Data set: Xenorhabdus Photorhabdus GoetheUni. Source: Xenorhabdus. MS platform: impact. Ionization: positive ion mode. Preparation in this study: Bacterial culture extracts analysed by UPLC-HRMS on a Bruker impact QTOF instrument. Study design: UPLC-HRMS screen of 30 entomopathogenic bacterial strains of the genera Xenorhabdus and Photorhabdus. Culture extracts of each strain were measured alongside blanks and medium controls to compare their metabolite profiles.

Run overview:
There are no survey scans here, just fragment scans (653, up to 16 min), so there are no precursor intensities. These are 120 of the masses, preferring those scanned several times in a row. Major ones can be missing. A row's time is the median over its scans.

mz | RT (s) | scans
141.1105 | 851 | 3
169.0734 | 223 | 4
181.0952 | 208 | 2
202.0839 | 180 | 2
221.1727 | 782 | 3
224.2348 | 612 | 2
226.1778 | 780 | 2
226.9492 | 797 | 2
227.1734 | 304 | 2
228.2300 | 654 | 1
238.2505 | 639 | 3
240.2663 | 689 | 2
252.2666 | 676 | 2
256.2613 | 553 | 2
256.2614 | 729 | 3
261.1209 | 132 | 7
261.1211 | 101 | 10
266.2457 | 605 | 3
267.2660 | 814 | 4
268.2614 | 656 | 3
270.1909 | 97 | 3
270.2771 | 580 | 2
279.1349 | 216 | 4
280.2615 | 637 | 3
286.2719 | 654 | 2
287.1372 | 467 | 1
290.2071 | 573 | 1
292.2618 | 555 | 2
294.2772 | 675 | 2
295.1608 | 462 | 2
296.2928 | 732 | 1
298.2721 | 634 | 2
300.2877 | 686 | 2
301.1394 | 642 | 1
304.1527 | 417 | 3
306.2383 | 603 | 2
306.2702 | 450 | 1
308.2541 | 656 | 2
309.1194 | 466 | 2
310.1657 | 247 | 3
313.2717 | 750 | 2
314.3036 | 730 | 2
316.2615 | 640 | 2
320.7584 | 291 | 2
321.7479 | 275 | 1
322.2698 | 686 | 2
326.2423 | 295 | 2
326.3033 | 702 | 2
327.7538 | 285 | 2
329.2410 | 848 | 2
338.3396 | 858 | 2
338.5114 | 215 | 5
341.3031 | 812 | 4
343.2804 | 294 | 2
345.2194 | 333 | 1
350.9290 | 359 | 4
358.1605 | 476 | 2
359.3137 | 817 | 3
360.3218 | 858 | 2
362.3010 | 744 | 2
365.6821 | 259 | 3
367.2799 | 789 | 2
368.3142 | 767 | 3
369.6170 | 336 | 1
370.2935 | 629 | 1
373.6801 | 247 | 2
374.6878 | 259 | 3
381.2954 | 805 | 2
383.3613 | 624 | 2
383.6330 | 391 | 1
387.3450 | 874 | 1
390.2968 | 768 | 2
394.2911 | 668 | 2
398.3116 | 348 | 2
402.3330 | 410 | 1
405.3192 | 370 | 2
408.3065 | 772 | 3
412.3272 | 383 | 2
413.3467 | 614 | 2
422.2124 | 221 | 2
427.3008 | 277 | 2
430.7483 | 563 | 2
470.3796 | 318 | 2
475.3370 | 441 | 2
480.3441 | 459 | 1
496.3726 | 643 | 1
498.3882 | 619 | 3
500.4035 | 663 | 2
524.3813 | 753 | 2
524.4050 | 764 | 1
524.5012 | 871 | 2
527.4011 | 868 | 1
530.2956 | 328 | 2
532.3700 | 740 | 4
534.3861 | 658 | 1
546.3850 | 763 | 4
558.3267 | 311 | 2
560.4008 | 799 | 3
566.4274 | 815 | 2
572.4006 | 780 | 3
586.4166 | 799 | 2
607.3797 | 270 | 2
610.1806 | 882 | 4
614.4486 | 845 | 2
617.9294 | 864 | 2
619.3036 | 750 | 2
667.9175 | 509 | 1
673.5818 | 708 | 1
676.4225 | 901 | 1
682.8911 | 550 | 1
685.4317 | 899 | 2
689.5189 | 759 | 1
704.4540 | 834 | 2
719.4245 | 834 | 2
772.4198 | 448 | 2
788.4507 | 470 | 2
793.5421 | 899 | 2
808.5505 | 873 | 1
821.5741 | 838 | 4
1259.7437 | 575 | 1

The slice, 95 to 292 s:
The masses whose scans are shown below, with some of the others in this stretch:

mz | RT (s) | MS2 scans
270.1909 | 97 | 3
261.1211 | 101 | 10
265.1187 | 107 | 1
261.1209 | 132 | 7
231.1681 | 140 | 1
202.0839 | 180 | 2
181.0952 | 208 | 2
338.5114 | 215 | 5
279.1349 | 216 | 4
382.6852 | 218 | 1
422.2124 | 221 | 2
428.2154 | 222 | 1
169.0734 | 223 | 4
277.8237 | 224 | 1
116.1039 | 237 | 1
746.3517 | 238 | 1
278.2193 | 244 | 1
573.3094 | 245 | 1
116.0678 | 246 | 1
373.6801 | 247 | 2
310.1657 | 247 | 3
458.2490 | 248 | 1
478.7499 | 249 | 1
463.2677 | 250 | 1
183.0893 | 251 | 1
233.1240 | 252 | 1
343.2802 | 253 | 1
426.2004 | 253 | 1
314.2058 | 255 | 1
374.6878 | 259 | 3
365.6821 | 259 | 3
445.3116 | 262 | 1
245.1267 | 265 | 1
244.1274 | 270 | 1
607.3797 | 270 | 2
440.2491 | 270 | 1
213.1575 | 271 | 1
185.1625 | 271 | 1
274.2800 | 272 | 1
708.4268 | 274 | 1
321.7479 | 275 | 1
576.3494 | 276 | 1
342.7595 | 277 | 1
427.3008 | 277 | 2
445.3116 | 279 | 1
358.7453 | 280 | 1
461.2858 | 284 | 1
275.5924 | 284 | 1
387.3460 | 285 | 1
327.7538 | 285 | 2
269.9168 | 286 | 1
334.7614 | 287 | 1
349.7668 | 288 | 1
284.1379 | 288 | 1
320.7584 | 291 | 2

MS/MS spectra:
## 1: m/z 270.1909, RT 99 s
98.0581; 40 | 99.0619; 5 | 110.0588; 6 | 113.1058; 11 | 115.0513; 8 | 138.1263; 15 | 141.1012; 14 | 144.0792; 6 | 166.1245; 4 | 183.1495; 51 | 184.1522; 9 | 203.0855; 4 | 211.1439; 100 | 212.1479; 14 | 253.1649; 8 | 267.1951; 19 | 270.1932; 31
Likely formula C12H23N5O2 ([M+H]+, ion C12H24N5O2+). (p = 0.95).
Fragment ions: 253.1649 C12H21N4O2+ loss of NH3; 211.1439 C11H19N2O2+ loss of CH5N3; 183.1495 C10H19N2O+ loss of C2H5N3O; 144.0792 C10H10N+; 141.1012 C7H13N2O+; 138.1263 C9H16N+; 115.0513 C9H7+; 113.1058 C6H13N2+; 110.0588 C6H8NO+; 98.0581 C5H8NO+
Chance of each structure for C12H23N5O2 [M+H]+: cyclo(L-Leu-Arg), CC(C)CC1NC(=O)C(CCCNC(=N)N)NC1=O: 0.49; CCC(C)C1NC(=O)C(CCCNC(=N)N)NC1=O (in silico): 0.07; other: 0.44

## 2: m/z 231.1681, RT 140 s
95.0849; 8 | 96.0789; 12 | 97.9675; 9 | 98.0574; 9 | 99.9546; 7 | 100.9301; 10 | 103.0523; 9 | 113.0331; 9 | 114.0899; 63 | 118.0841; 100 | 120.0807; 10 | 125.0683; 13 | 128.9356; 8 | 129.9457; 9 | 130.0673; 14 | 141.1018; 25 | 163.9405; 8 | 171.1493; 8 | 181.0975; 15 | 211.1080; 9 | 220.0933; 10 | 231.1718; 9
Best ion formula, uncertain: C11H23N2O3+. (p = 0.65).
Fragment ions: 171.1493 C9H19N2O+ loss of C2H4O2; 141.1018 C7H13N2O+ loss of C4H10O2; 125.0683 C6H9N2O+; 120.0807 C8H10N+; 118.0841 C5H12NO2+; 114.0899 C6H12NO+; 113.0331 C4H5N2O2+; 103.0523 C8H7+; 98.0574 C5H8NO+; 96.0789 C6H10N+; 95.0849 C7H11+
Chance of each structure for C11H22N2O3 [M+H]+: 2-(6-aminohexanoylamino)-3-methylbutanoic acid, CC(C)C(NC(=O)CCCCCN)C(=O)O: 0.43; other: 0.57

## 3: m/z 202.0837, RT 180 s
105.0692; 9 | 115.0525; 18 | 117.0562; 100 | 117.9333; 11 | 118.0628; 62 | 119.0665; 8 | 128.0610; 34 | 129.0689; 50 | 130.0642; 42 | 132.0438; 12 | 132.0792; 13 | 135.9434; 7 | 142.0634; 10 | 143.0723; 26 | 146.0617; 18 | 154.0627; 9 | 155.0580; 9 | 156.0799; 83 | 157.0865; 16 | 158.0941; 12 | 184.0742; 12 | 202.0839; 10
Composition C12H12NO2+; not identified further. (p = 0.91).
Fragment ions: 202.0839 C12H12NO2+ (precursor); 158.0941 C11H12N+ loss of CO2; 156.0799 C11H10N+ loss of CH2O2; 154.0627 C11H8N+ loss of CH4O2; 142.0634 C10H8N+ loss of C2H4O2; 132.0792 C9H10N+ loss of C3H2O2; 132.0438 C8H6NO+ loss of C4H6O; 130.0642 C9H8N+ loss of C3H4O2; 129.0689 C10H9+ loss of C2H3NO2; 118.0628 C8H8N+ loss of C4H4O2; 115.0525 C9H7+ loss of C3H5NO2; 105.0692 C8H9+ loss of C4H3NO2

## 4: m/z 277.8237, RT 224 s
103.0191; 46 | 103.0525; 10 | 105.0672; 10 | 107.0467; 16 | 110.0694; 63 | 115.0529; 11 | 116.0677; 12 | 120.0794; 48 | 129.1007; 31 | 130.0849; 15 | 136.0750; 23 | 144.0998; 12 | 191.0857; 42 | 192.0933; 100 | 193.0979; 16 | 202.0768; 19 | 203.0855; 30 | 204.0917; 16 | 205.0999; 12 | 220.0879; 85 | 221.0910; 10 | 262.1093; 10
No formula scored well. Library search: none.

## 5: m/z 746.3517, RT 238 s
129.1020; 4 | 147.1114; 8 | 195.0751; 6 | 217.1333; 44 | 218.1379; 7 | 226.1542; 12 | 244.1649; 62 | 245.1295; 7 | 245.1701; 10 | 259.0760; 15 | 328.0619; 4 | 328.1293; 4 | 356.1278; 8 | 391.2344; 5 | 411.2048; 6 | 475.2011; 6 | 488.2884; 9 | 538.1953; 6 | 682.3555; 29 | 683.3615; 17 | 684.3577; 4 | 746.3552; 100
Likely formula C35H51N7O9S ([M+H]+, ion C35H52N7O9S+). (p = 0.95).
Fragment ions: 746.3552 C35H52N7O9S+ (precursor); 226.1542 C11H20N3O2+; 195.0751 C9H11N2O3+; 147.1114 C6H15N2O2+
Chance of each structure for C35H51N7O9S [M+H]+: CS(=O)CCC(NC(=O)C1CCC(=O)N1)C(=O)N1CCCC1C(=O)NC(Cc1ccccc1)C(=O)N1CCCC1C(=O)NC(CCCCN)C(=O)O (in silico): 0.20; other: 0.80

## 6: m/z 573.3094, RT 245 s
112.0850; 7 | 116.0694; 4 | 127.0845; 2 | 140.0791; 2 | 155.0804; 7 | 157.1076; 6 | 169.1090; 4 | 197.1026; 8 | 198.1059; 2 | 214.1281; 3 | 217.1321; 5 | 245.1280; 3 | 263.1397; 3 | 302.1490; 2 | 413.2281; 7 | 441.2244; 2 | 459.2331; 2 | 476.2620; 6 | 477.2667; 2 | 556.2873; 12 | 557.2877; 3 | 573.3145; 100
Likely formula C27H40N8O6 ([M+H]+, ion C27H41N8O6+). (p = 0.95). Class: Polypeptides.
Fragment ions: 573.3145 C27H41N8O6+ (precursor); 556.2873 C27H38N7O6+ loss of NH3; 476.2620 C22H34N7O5+ loss of C5H7NO; 459.2331 C22H31N6O5+; 263.1397 C19H19O+; 217.1321 C13H17N2O+; 214.1281 C8H16N5O2+; 197.1026 C8H13N4O2+; 157.1076 C6H13N4O+; 155.0804 C7H11N2O2+; 127.0845 C6H11N2O+; 116.0694 C5H10NO2+; 112.0850 C5H10N3+
Chance of each structure for C27H40N8O6 [M+H]+: NC(N)=NCCCC(N)C(=O)NCC(=O)N1CCCC1C(=O)NC(Cc1ccccc1)C(=O)N1CCCC1C(=O)O: 0.10; other: 0.90

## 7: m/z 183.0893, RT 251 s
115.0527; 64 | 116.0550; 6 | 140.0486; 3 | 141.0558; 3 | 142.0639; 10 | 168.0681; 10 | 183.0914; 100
Harman, Cc1nccc2c1[nH]c1ccccc12; C12H10N2, [M+H]+. No standard was run. (p = 0.93).
Fragment ions: 183.0914 C12H11N2+ (precursor); 142.0639 C10H8N+ loss of C2H3N; 140.0486 C10H6N+ loss of C2H5N; 115.0527 C9H7+ loss of C3H4N2
Chance of each structure for C12H10N2 [M+H]+: Harman, Cc1nccc2c1[nH]c1ccccc12: 0.93; other: 0.07

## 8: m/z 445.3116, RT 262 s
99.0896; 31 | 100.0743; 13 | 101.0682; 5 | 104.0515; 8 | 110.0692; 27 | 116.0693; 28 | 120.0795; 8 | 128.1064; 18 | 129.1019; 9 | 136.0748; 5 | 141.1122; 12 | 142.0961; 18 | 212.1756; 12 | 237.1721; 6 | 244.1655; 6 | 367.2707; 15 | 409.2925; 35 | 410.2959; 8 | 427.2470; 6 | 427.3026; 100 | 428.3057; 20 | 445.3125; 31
Composition C20H41N6O5+; not identified further. Another ion of the same compound would help confirm this. (p = 0.94).
Fragment ions: 445.3125 C20H41N6O5+ (precursor); 427.3026 C20H39N6O4+ loss of H2O; 409.2925 C20H37N6O3+ loss of 2 H2O; 367.2707 C19H35N4O3+ loss of CH6N2O2; 142.0961 C6H12N3O+; 141.1122 C6H13N4+; 136.0748 C8H10NO+; 128.1064 C7H14NO+; 120.0795 C8H10N+; 116.0693 C5H10NO2+; 110.0692 C5H8N3+; 100.0743 C5H10NO+; 99.0896 C5H11N2+

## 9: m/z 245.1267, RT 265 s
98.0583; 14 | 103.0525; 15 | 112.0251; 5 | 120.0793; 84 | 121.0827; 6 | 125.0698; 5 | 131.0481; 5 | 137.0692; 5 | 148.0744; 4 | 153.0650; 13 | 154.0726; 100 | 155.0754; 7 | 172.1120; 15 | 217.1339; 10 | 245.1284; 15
Composition C14H17N2O2+; not identified further. (p = 1.00).
Fragment ions: 245.1284 C14H17N2O2+ (precursor); 217.1339 C13H17N2O+ loss of CO; 172.1120 C12H14N+ loss of C2H3NO2; 153.0650 C7H9N2O2+ loss of C7H8; 148.0744 C9H10NO+ loss of C5H7NO; 137.0692 C7H9N2O+; 131.0481 C9H7O+; 125.0698 C6H9N2O+; 120.0793 C8H10N+; 103.0525 C8H7+; 98.0583 C5H8NO+

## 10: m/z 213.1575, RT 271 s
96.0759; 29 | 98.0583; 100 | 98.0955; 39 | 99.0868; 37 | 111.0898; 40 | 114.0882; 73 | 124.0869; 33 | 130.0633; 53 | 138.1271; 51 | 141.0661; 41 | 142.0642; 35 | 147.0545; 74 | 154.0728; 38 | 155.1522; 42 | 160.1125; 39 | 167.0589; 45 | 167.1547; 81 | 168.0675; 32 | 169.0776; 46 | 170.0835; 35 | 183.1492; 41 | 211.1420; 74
Best ion formula, uncertain: C11H21N2O2+. A better scan would help confirm this. Much of the strong signal is not assigned to this ion.

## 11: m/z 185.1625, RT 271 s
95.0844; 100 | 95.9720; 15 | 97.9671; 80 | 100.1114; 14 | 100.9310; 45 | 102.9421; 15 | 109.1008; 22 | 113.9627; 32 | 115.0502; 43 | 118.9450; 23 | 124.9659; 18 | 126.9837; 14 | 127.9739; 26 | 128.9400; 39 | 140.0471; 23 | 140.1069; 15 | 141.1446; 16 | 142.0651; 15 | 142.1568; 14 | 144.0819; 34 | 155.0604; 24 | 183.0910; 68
Best ion formula, uncertain: C10H21N2O+. A better scan would help confirm this. Much of the strong signal is not assigned to this ion.

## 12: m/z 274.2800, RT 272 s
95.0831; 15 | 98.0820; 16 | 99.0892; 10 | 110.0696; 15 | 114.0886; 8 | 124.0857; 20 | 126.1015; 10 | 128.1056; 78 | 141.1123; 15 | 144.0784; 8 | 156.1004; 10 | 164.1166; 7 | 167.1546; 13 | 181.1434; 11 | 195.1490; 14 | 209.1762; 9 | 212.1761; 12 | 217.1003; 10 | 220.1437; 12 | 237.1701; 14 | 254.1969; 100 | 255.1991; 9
No formula scored well. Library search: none.

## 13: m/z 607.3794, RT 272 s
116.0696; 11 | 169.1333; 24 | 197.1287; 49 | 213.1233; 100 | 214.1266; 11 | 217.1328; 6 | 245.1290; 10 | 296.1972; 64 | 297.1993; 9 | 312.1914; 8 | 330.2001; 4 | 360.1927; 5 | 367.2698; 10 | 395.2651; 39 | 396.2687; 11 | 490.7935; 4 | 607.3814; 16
Tentatively CC(C)C(NC(=O)C1CCCN1)C(=O)NC(C(=O)NC(C(=O)N1CCCC1C(=O)N1CCCC1C(=O)O)C(C)C)C(C)C or a related isomer (C30H50N6O7, [M+H]+). (p = 0.63).
Fragment ions: 607.3814 C30H51N6O7+ (precursor); 245.1290 C19H17+; 217.1328 C13H17N2O+; 169.1333 C9H17N2O+; 116.0696 C5H10NO2+

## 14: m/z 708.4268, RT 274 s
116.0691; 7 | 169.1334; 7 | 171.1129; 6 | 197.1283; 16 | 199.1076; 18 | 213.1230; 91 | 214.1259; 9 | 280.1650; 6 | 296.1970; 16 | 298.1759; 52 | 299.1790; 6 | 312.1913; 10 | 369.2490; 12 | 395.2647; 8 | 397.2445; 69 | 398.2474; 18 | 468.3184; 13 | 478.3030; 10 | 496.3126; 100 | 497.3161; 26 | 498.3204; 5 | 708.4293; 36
[M+H]+ of C34H57N7O9; probably CC(C)C(NC(=O)C(NC(=O)C1CCCN1C(=O)C(N)C(C)O)C(C)C)C(=O)NC(C(=O)N1CCCC1C(=O)N1CCCC1C(=O)O)C(C)C or a near isomer. (p = 0.79).
Fragment ions: 708.4293 C34H58N7O9+ (precursor); 197.1283 C10H17N2O2+; 171.1129 C8H15N2O2+; 169.1334 C9H17N2O+; 116.0691 C5H10NO2+

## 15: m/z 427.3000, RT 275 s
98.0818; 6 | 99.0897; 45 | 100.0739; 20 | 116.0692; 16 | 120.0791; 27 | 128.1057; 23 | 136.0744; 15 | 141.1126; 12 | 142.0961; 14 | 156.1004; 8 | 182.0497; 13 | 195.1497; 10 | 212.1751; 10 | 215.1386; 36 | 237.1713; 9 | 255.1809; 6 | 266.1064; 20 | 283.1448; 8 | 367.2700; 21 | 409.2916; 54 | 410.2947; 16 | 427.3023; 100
[M+H]+ of C20H38N6O4; probably leupeptin, CC(=O)NC(CC(C)C)C(=O)NC(CC(C)C)C(=O)NC(C=O)CCCNC(=N)N or a near isomer. (p = 0.76).
Fragment ions: 427.3023 C20H39N6O4+ (precursor); 409.2916 C20H37N6O3+ loss of H2O; 367.2700 C19H35N4O3+ loss of CH4N2O; 237.1713 C12H21N4O+; 156.1004 C8H14NO2+; 142.0961 C6H12N3O+; 141.1126 C6H13N4+; 136.0744 C8H10NO+; 128.1057 C7H14NO+; 120.0791 C8H10N+; 116.0692 C5H10NO2+; 100.0739 C5H10NO+; 99.0897 C5H11N2+
Chance of each structure for C20H38N6O4 [M+H]+: leupeptin, CC(=O)NC(CC(C)C)C(=O)NC(CC(C)C)C(=O)NC(C=O)CCCNC(=N)N: 0.23; Acetyl-leucyl-isoleucyl-argininal, CCC(C)C(NC(=O)C(CC(C)C)NC(C)=O)C(=O)NC(C=O)CCCNC(=N)N: 0.03; other: 0.74

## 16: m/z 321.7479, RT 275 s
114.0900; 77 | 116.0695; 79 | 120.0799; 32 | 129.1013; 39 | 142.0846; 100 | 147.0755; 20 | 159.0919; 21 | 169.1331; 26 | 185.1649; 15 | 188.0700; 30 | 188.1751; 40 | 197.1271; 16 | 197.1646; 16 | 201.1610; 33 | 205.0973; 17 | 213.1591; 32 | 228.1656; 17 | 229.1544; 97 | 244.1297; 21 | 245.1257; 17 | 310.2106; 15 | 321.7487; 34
Small ions: 116.0695 C5H10NO2+. No formula scored well. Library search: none.

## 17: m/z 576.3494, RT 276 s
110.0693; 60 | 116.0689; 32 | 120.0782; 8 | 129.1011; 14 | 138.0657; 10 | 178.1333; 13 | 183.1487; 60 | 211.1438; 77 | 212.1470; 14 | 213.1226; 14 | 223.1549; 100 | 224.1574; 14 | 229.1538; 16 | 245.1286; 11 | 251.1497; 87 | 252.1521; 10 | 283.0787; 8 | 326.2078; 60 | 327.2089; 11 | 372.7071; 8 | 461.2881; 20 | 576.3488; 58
Likely formula C28H45N7O6 ([M+H]+, ion C28H46N7O6+). (p = 0.98).
Fragment ions: 576.3488 C28H46N7O6+ (precursor); 229.1538 C11H21N2O3+; 213.1226 C10H17N2O3+; 183.1487 C10H19N2O+; 178.1333 C10H16N3+; 138.0657 C6H8N3O+; 120.0782 C8H10N+; 116.0689 C5H10NO2+; 110.0693 C5H8N3+
Chance of each structure for C28H45N7O6 [M+H]+: CC(C)CC(NC(=O)C1CCCN1C(=O)C(CC(C)C)NC(=O)C(N)Cc1cnc[nH]1)C(=O)N1CCCC1C(=O)O: 0.13; CCC(C)C(NC(=O)C1CCCN1C(=O)C(NC(=O)C(N)Cc1cnc[nH]1)C(C)CC)C(=O)N1CCCC1C(=O)O (in silico): 0.04; CCC(C)C(NC(=O)C(N)Cc1cnc[nH]1)C(=O)N1CCCC1C(=O)NC(CC(C)C)C(=O)N1CCCC1C(=O)O (in silico): 0.03; other: 0.80

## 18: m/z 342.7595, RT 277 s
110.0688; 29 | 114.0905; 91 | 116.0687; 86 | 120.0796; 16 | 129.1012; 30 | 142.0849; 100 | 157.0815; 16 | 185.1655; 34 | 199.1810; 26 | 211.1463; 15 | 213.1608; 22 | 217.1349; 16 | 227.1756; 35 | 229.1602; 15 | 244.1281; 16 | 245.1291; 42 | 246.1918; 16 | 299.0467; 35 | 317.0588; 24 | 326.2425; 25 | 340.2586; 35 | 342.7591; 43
Small ions: 116.0687 C5H10NO2+. No formula scored well. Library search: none.

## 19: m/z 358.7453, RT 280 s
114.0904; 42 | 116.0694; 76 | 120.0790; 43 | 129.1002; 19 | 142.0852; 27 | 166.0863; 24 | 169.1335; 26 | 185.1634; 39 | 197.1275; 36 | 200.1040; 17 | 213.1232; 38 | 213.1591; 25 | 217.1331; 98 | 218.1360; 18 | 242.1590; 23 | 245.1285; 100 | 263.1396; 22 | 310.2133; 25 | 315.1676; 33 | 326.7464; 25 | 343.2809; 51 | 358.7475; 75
Small ions: 116.0694 C5H10NO2+. No formula scored well. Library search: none.

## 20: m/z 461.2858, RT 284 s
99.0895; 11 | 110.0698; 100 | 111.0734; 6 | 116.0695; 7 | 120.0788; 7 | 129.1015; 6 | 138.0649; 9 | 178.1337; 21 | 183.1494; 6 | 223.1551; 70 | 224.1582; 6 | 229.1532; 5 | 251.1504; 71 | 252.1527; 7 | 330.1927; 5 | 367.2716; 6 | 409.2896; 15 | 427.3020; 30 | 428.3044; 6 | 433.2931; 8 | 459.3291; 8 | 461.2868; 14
Best ion formula, uncertain: C23H37N6O4+. (p = 0.57).
Fragment ions: 461.2868 C23H37N6O4+ (precursor); 229.1532 C11H21N2O3+; 183.1494 C10H19N2O+; 138.0649 C6H8N3O+; 120.0788 C8H10N+; 116.0695 C5H10NO2+; 110.0698 C5H8N3+; 99.0895 C5H11N2+

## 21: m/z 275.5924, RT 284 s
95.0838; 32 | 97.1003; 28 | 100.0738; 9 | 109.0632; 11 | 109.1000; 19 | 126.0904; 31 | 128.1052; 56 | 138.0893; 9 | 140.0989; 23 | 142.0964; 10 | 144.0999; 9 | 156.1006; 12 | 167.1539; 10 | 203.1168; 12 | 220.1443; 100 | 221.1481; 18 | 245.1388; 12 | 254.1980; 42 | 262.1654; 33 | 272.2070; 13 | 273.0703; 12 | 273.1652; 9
No formula scored well. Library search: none.

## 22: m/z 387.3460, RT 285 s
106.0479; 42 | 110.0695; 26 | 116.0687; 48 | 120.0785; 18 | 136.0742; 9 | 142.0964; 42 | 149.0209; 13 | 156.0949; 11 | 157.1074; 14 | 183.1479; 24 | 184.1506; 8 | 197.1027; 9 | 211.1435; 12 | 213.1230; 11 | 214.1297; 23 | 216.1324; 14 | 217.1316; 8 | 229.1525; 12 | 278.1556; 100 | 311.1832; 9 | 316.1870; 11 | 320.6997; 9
Small ions: 116.0687 C5H10NO2+, 106.0479 C3H8NO3+. No formula scored well. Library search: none.

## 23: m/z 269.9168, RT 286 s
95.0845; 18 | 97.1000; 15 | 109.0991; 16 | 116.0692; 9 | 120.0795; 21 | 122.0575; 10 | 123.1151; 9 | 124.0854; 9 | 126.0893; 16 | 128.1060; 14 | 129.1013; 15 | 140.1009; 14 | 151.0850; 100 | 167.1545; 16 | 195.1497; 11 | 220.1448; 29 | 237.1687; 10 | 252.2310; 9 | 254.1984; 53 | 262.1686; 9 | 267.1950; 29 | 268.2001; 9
No formula scored well. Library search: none.

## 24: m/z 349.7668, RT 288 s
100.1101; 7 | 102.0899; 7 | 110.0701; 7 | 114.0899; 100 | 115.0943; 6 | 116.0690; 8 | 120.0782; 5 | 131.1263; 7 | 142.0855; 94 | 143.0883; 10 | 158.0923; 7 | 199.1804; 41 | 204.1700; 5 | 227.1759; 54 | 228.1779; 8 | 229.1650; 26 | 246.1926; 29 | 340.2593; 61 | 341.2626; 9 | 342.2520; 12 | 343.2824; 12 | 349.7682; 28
Small ions: 131.1263 C5H15N4+, 116.0690 C5H10NO2+, 100.1101 C6H14N+. No formula scored well. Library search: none.

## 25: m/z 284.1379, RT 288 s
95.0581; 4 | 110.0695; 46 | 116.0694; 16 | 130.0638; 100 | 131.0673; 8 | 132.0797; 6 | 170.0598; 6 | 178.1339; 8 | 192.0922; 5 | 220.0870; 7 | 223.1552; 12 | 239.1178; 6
[M+H]+ of C16H17N3O2; probably cyclo(L-Trp-L-Pro), O=C1NC(Cc2c[nH]c3ccccc23)C(=O)N2CCCC12 or a near isomer. (p = 0.77). Class: Carboxylic acids and derivatives.
Fragment ions: 239.1178 C15H15N2O+ loss of CH3NO; 170.0598 C11H8NO+; 132.0797 C9H10N+; 130.0638 C9H8N+; 116.0694 C5H10NO2+; 110.0695 C5H8N3+; 95.0581 C5H7N2+

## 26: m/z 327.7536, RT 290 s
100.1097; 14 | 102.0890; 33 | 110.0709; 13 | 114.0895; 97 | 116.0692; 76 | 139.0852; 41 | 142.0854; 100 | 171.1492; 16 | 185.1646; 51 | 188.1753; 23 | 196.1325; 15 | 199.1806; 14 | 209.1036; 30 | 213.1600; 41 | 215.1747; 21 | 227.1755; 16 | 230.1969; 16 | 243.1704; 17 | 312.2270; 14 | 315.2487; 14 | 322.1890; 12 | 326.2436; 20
Small ions: 116.0692 C5H10NO2+, 100.1097 C6H14N+. No formula scored well. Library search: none.

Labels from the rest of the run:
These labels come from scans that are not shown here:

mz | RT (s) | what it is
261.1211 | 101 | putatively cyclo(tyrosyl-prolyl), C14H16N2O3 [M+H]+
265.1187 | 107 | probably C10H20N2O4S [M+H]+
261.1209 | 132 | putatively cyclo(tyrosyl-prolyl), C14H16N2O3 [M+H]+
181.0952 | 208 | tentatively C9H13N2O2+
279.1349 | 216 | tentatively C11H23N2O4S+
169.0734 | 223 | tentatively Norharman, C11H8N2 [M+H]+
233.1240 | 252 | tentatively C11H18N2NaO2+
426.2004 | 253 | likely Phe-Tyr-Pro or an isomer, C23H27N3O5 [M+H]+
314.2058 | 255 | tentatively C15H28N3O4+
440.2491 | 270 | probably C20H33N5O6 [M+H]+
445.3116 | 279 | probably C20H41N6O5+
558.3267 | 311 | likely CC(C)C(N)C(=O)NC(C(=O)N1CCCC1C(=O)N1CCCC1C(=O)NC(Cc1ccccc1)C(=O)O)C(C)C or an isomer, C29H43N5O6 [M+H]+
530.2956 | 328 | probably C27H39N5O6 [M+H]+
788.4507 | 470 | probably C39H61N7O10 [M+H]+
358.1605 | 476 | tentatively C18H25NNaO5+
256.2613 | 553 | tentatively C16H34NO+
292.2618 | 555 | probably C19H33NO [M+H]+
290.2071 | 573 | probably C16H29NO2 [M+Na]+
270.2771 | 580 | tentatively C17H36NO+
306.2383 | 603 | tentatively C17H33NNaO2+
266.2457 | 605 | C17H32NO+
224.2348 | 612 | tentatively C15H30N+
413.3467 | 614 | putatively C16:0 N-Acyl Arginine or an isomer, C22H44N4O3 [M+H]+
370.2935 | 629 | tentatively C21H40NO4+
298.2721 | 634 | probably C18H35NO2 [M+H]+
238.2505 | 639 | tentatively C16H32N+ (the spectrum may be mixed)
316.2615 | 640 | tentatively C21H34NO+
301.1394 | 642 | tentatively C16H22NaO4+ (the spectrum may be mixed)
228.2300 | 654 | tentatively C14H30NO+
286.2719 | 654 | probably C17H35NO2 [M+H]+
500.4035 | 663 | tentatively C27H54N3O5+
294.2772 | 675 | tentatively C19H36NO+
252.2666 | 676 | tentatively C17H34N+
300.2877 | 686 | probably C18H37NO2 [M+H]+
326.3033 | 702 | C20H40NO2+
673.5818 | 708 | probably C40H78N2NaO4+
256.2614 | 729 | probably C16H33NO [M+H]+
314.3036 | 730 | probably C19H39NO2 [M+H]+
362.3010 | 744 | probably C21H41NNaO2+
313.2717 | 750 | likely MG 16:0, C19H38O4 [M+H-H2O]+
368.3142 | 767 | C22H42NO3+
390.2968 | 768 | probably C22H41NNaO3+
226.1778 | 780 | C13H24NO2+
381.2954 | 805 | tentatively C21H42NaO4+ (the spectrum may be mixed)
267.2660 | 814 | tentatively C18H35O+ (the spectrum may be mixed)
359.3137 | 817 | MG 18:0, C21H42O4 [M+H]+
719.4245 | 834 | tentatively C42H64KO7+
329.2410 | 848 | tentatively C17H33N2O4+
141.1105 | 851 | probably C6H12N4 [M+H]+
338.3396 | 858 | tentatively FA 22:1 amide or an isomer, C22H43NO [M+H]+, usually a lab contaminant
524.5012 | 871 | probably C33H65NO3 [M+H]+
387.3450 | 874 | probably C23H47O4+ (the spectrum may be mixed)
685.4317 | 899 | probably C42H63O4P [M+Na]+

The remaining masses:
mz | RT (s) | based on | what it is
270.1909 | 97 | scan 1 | probably C12H23N5O2 [M+H]+
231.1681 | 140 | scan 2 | tentatively C11H23N2O3+
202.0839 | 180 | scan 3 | C12H12NO2+
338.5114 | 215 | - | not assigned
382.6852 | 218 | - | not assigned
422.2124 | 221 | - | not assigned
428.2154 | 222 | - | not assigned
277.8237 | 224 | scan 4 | not assigned
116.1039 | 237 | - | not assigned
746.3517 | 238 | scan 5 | probably C35H51N7O9S [M+H]+
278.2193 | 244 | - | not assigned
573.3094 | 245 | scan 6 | probably C27H40N8O6 [M+H]+
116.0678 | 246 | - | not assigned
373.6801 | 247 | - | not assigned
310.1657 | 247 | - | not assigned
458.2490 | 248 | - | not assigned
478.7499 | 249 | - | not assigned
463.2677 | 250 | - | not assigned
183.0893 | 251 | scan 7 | Harman, C12H10N2 [M+H]+
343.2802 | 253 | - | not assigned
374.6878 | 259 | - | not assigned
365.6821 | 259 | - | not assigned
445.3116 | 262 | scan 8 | probably C20H41N6O5+
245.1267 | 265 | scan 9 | C14H17N2O2+
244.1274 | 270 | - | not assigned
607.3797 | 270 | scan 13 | tentatively CC(C)C(NC(=O)C1CCCN1)C(=O)NC(C(=O)NC(C(=O)N1CCCC1C(=O)N1CCCC1C(=O)O)C(C)C)C(C)C or an isomer, C30H50N6O7 [M+H]+
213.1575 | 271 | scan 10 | tentatively C11H21N2O2+ (the spectrum may be mixed)
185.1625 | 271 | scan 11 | tentatively C10H21N2O+ (the spectrum may be mixed)
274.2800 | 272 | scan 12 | not assigned
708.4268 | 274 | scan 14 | likely CC(C)C(NC(=O)C(NC(=O)C1CCCN1C(=O)C(N)C(C)O)C(C)C)C(=O)NC(C(=O)N1CCCC1C(=O)N1CCCC1C(=O)O)C(C)C or an isomer, C34H57N7O9 [M+H]+
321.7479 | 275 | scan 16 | not assigned
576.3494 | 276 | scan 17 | probably C28H45N7O6 [M+H]+
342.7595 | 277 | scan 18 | not assigned
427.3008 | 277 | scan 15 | likely leupeptin or an isomer, C20H38N6O4 [M+H]+
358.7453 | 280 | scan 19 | not assigned
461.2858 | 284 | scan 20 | tentatively C23H37N6O4+
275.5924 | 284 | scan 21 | not assigned
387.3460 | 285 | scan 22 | not assigned
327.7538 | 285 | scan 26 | not assigned
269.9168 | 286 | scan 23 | not assigned
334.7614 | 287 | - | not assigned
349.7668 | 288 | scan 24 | not assigned
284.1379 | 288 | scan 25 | likely cyclo(L-Trp-L-Pro) or an isomer, C16H17N3O2 [M+H]+
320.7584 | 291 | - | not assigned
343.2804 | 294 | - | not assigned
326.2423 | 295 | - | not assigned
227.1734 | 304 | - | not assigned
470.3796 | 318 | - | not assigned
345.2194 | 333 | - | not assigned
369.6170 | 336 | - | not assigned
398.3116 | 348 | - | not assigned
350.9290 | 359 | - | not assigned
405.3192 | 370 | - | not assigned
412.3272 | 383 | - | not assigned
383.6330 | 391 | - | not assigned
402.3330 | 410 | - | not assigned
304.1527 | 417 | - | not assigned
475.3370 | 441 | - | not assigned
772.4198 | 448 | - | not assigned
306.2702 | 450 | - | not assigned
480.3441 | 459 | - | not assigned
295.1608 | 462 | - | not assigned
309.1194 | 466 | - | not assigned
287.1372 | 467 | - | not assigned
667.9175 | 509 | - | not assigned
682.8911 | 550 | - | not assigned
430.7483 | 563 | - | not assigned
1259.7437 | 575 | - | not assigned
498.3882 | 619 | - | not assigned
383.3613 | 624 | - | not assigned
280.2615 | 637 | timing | probably [M+H-H2O]+ of the molecule that gives 298.2721 (C18H35NO2)
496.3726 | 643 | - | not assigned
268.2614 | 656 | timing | probably [M+H-H2O]+ of the molecule that gives 286.2719 (C17H35NO2)
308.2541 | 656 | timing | probably [M+Na]+ of the molecule that gives 286.2719 (C17H35NO2)
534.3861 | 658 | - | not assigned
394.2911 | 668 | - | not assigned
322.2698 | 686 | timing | probably [M+Na]+ of the molecule that gives 300.2877 (C18H37NO2)
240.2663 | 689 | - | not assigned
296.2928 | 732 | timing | probably [M+H-H2O]+ of the molecule that gives 314.3036 (C19H39NO2)
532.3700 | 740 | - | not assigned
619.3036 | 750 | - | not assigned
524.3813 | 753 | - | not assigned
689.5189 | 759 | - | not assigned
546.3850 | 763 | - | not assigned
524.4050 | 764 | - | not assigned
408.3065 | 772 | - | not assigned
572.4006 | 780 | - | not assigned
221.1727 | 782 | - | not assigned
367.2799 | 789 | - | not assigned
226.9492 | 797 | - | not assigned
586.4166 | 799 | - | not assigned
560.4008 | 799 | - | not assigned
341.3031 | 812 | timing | probably [M+H-H2O]+ of the molecule that gives 359.3137 (MG 18:0)
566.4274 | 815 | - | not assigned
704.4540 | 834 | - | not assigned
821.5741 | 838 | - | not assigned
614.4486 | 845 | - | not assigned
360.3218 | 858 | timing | probably [M+Na]+ of the molecule that gives 338.3396 (tentatively FA 22:1 amide or an isomer), usually a lab contaminant
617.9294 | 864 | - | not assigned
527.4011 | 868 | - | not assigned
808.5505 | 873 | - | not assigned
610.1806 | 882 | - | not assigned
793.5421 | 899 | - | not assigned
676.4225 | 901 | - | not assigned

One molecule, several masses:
- At 634 s, 2 masses probably come from one molecule, C18H35NO2: 298.2721 [M+H]+ and 280.2615 [M+H-H2O]+.
- At 654 s, 3 masses probably come from one molecule, C17H35NO2: 286.2719 [M+H]+, 308.2541 [M+Na]+ and 268.2614 [M+H-H2O]+.
- At 686 s, 2 masses probably come from one molecule, C18H37NO2: 300.2877 [M+H]+ and 322.2698 [M+Na]+.
- At 730 s, 2 masses probably come from one molecule, C19H39NO2: 314.3036 [M+H]+ and 296.2928 [M+H-H2O]+.
- At 817 s, 2 masses probably come from one molecule, MG 18:0 (C21H42O4): 359.3137 [M+H]+ and 341.3031 [M+H-H2O]+.
- At 858 s, 2 masses probably come from one molecule, tentatively FA 22:1 amide or an isomer (C22H43NO), usually a lab contaminant: 338.3396 [M+H]+ and 360.3218 [M+Na]+.